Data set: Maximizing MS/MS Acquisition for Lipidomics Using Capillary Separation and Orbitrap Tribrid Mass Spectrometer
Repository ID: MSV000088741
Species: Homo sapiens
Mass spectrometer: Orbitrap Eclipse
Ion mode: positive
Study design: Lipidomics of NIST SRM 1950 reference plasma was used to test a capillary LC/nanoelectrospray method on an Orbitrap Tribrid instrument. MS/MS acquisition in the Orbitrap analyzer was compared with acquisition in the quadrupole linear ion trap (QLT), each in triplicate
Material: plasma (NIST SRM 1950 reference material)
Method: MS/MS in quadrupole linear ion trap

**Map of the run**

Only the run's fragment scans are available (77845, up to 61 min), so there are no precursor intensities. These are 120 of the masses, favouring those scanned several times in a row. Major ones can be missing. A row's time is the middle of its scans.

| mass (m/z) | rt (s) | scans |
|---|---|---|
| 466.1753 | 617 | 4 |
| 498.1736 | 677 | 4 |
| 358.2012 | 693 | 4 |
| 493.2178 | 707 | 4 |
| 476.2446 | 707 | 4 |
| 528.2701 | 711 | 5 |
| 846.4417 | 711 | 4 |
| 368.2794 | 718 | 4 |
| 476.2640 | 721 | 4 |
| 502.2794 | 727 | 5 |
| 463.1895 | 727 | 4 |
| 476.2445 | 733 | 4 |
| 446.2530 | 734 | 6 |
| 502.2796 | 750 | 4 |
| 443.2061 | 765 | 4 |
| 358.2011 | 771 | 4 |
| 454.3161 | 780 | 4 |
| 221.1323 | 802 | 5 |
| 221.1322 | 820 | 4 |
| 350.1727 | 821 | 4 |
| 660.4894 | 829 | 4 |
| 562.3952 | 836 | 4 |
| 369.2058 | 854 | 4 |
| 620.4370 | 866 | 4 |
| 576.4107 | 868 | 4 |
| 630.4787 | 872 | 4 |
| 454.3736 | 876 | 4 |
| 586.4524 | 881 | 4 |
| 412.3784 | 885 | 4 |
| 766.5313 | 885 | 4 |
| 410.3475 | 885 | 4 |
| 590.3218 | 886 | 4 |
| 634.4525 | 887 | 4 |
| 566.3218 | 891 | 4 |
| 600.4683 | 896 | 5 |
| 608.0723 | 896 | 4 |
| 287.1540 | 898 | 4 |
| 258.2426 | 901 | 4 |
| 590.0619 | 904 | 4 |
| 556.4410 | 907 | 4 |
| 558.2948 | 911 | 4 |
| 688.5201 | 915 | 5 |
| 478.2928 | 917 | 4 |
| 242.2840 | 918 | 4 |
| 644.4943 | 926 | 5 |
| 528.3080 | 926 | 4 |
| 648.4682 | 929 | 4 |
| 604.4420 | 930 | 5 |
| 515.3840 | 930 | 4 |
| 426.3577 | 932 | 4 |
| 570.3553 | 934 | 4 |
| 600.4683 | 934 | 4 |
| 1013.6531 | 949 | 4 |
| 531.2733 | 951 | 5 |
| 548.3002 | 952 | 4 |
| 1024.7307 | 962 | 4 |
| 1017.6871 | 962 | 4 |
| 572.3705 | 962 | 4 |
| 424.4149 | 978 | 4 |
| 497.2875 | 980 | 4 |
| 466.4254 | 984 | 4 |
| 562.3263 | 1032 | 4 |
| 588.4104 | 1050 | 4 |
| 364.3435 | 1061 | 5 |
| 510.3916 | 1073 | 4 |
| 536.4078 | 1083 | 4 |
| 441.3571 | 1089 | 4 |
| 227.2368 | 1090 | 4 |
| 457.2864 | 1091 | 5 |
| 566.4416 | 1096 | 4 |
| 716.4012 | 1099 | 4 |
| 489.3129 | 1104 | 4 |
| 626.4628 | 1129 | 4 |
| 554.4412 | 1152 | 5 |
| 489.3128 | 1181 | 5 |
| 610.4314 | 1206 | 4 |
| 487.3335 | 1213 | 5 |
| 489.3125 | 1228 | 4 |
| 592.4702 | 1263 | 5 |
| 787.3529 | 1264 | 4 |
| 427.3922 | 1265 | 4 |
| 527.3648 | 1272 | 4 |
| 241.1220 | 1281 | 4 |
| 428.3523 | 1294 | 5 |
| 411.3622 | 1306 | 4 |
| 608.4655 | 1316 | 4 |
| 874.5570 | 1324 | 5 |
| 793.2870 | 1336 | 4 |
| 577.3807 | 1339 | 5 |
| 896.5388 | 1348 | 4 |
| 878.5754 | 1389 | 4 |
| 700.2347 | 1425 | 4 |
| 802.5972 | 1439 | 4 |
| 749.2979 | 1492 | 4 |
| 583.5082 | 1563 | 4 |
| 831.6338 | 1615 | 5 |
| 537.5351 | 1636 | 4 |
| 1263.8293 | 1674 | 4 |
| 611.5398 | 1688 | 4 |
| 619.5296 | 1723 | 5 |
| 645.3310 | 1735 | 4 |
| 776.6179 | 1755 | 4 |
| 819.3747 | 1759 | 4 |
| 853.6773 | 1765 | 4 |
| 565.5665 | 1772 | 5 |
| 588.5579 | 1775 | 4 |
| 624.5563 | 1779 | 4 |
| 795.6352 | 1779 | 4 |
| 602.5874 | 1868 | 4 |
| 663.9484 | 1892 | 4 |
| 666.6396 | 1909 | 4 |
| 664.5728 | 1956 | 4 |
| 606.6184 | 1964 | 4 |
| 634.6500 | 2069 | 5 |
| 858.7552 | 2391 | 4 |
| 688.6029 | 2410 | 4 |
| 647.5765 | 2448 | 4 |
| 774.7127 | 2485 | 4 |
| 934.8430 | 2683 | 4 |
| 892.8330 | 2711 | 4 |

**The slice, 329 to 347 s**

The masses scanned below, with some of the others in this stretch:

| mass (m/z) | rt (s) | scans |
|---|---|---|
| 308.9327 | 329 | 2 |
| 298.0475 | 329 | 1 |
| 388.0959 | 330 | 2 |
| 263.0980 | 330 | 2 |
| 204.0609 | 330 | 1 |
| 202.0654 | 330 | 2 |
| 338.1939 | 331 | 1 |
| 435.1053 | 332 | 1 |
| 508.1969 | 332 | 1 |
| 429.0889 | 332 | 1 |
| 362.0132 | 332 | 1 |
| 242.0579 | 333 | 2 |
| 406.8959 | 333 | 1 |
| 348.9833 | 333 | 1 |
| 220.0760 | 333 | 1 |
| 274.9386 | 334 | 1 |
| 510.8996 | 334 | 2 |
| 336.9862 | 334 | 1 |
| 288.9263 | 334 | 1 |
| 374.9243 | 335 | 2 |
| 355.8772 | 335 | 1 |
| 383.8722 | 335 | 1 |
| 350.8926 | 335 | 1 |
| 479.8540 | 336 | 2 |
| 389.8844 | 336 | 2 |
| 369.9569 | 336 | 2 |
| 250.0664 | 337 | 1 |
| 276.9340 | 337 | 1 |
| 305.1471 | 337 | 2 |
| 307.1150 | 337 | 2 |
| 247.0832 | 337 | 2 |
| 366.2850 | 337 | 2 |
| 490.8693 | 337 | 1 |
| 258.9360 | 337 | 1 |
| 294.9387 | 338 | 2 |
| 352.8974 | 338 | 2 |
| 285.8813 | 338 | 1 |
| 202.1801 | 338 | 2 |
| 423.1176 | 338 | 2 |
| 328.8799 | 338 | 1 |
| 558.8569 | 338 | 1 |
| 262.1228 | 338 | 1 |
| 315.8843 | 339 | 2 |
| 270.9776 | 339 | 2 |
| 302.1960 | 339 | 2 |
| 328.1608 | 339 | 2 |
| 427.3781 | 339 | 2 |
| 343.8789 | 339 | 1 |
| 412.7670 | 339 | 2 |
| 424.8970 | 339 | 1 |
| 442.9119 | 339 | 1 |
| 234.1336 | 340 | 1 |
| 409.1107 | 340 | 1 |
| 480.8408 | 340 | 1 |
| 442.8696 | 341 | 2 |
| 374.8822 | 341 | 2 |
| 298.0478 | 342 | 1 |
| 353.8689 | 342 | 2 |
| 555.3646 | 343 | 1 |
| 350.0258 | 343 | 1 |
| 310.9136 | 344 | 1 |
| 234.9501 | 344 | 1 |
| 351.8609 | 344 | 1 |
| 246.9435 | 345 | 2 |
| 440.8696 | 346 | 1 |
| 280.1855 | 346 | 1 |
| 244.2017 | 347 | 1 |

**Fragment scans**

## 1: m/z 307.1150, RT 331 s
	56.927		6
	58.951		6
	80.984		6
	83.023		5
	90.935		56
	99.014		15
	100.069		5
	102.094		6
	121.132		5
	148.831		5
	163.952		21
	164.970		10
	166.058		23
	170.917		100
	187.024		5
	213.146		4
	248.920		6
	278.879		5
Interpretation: Ion formula probably C14H20NaO6+. This ion alone may not settle the call. Much of the strong signal is not assigned to this ion.

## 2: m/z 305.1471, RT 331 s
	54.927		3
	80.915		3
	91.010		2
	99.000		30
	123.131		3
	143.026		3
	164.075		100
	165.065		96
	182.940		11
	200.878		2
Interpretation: The ion is C14H22N2NaO4+. This scan alone may not settle the call. Much of the strong signal is not assigned to this ion.

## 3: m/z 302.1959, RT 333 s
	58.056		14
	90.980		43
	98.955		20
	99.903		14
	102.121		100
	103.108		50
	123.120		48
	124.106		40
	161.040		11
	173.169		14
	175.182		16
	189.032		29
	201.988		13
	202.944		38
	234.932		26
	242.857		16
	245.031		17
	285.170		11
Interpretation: Ion formula probably C15H28NO5+. Much of the strong signal is not assigned to this ion.

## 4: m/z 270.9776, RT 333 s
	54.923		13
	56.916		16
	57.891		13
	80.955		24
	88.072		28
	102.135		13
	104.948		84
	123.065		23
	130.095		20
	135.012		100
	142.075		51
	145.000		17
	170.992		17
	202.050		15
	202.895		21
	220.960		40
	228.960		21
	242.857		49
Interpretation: No annotation.

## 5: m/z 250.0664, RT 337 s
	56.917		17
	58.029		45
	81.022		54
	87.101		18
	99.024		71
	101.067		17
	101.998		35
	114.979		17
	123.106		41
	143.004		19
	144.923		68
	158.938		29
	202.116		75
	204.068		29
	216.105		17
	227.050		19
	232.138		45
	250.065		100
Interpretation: No confident match or formula.

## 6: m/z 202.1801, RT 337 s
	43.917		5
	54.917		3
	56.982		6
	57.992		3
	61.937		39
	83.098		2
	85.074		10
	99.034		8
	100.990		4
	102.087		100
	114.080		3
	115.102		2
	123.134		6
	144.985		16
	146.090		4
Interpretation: Ion formula probably C11H24NO2+. Much of the strong signal is not assigned to this ion.

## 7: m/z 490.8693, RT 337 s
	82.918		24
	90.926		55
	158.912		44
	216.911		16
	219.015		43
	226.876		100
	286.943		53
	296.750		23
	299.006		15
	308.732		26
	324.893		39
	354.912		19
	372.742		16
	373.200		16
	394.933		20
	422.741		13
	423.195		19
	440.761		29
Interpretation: Likely inorganic or metal-containing ion.

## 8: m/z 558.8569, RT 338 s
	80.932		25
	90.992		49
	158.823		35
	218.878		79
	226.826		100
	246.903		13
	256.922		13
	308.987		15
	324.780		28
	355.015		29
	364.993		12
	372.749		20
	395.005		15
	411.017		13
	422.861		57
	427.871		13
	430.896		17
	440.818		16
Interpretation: Likely inorganic or metal-containing ion.

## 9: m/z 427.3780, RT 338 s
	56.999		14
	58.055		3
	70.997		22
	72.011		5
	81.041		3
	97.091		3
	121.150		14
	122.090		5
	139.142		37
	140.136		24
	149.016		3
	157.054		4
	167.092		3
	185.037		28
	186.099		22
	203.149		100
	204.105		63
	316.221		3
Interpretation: The ion is C26H51O4+. This scan alone may not settle the call. Much of the strong signal is not assigned to this ion.

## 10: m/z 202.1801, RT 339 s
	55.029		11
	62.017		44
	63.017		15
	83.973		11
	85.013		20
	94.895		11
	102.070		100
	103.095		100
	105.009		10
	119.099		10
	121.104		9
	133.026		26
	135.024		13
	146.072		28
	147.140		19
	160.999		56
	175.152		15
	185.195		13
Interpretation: Ion formula probably C11H24NO2+. Much of the strong signal is not assigned to this ion.

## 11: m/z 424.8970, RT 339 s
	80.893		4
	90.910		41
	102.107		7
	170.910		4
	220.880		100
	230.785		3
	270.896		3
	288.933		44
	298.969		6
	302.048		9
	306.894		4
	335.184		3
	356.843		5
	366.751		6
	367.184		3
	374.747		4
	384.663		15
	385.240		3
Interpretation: Likely inorganic or metal-containing ion.

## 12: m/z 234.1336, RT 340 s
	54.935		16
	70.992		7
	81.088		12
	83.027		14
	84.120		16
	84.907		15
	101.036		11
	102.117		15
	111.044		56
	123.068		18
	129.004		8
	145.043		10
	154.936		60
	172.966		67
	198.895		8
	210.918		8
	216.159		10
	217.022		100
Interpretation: Ion formula probably C10H20NO5+. Much of the strong signal is not assigned to this ion.

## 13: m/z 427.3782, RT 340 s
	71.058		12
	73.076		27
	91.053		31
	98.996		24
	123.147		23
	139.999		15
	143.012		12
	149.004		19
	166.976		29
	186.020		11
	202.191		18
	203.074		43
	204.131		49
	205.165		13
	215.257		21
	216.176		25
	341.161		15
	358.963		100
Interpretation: The ion is C26H51O4+. This scan alone may not settle the call. Much of the strong signal is not assigned to this ion.

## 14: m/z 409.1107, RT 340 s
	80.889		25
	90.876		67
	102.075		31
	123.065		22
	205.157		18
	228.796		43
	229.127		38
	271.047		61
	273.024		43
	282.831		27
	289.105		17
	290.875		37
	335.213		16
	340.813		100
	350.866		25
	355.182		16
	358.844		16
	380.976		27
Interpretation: No confident match or formula.

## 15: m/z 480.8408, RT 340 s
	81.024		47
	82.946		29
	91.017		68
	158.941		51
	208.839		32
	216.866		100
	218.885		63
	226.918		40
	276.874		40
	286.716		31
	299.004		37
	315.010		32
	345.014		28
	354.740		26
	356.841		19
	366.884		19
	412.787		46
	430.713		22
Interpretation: Likely inorganic or metal-containing ion.

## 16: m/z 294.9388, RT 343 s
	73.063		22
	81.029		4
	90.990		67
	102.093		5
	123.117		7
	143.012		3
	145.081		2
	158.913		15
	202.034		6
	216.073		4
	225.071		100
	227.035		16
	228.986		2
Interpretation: Likely salt cluster ion. This scan alone may not settle the call.

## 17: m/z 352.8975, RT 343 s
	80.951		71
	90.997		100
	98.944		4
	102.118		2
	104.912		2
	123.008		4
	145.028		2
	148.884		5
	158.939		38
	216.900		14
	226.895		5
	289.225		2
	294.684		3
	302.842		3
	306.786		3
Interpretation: Likely inorganic or metal-containing ion.

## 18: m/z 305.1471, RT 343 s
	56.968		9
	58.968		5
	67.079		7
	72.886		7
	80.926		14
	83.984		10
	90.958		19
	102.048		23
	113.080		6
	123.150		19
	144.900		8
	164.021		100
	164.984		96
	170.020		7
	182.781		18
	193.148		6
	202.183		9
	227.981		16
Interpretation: The ion is C14H22N2NaO4+. This scan alone may not settle the call. Much of the strong signal is not assigned to this ion.

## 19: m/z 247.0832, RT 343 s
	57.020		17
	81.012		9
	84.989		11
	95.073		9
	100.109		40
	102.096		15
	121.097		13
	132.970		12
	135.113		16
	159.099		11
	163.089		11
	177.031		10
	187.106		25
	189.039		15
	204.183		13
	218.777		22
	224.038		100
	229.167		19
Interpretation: Not annotated.

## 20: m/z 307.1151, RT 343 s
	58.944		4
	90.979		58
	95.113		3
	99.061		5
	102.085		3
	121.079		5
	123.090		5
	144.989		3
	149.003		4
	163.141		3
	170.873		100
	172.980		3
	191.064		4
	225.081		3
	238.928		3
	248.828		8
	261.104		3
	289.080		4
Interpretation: Ion formula probably C14H20NaO6+. This ion alone may not settle the call. Much of the strong signal is not assigned to this ion.

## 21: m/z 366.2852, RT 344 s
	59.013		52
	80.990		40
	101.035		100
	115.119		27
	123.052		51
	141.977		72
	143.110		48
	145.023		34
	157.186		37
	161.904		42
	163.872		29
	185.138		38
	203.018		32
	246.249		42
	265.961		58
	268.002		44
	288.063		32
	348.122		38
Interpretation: No confident match or formula.

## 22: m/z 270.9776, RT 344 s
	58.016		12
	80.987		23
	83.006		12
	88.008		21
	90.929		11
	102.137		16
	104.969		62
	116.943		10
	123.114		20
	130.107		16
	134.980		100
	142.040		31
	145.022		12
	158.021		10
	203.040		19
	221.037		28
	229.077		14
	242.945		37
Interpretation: Precursor loses C2H4 to 242.945.

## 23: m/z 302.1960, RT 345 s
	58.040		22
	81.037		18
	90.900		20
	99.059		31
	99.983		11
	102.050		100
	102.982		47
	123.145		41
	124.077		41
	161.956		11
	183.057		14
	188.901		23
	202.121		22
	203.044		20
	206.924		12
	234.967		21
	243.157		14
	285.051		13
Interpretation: Ion formula probably C15H28NO5+. Much of the strong signal is not assigned to this ion.

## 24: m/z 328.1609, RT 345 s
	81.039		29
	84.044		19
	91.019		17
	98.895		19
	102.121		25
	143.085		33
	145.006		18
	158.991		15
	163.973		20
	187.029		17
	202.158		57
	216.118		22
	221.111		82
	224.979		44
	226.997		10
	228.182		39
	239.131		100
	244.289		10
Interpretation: Unassigned.

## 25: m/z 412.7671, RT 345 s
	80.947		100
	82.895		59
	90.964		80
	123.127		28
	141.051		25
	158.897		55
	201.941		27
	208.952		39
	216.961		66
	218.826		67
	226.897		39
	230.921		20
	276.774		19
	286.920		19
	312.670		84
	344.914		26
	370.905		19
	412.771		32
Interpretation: Likely inorganic or metal-containing ion.

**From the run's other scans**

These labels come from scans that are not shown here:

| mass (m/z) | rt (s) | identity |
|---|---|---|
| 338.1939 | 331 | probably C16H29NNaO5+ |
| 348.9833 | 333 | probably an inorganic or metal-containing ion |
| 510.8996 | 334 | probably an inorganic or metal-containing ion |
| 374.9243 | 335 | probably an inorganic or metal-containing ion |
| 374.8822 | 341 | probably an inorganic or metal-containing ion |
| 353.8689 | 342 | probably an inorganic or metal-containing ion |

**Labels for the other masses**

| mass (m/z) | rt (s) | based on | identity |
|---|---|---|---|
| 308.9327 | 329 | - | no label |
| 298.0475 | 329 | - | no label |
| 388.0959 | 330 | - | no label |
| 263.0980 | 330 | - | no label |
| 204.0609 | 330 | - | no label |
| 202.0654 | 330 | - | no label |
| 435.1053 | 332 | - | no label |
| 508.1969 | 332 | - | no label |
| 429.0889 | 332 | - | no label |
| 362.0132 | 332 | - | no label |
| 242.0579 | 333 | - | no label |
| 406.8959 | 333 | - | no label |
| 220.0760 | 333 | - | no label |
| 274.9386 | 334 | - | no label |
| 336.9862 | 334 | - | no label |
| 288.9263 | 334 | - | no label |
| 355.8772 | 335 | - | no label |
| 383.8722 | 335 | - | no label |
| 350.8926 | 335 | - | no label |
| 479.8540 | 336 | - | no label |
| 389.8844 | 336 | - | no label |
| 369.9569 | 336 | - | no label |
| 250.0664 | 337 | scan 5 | no label |
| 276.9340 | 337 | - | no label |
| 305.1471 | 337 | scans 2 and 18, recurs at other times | probably C14H22N2NaO4+ (the spectrum may be mixed) (perhaps background, or a peak's tail) |
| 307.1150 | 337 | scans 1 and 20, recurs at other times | tentatively C14H20NaO6+ (the spectrum may be mixed) (perhaps background, or a peak's tail) |
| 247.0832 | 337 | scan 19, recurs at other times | no label (perhaps background, or a peak's tail) |
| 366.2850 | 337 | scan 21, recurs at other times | no label (perhaps background, or a peak's tail) |
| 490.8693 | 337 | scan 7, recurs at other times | probably an inorganic or metal-containing ion (perhaps background, or a peak's tail) |
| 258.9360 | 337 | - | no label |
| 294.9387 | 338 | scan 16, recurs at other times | probably a salt cluster ion (perhaps background, or a peak's tail) |
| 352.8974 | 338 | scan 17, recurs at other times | probably an inorganic or metal-containing ion (perhaps background, or a peak's tail) |
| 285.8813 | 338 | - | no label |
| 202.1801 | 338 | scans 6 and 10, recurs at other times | tentatively C11H24NO2+ (the spectrum may be mixed) (perhaps background, or a peak's tail) |
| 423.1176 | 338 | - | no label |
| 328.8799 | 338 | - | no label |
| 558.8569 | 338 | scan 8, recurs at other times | probably an inorganic or metal-containing ion (perhaps background, or a peak's tail) |
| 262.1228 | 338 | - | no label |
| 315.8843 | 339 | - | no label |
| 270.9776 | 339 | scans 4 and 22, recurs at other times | no label (perhaps background, or a peak's tail) |
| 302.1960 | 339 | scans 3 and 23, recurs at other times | tentatively C15H28NO5+ (the spectrum may be mixed) (perhaps background, or a peak's tail) |
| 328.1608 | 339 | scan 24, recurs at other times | no label (perhaps background, or a peak's tail) |
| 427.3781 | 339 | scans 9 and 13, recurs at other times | probably C26H51O4+ (the spectrum may be mixed) (perhaps background, or a peak's tail) |
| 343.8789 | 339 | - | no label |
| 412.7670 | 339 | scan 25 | probably an inorganic or metal-containing ion |
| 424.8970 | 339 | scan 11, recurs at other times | probably an inorganic or metal-containing ion (perhaps background, or a peak's tail) |
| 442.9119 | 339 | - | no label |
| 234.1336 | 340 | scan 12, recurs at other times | tentatively C10H20NO5+ (the spectrum may be mixed) (perhaps background, or a peak's tail) |
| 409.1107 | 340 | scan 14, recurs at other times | no label (perhaps background, or a peak's tail) |
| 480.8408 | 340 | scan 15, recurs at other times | probably an inorganic or metal-containing ion (perhaps background, or a peak's tail) |
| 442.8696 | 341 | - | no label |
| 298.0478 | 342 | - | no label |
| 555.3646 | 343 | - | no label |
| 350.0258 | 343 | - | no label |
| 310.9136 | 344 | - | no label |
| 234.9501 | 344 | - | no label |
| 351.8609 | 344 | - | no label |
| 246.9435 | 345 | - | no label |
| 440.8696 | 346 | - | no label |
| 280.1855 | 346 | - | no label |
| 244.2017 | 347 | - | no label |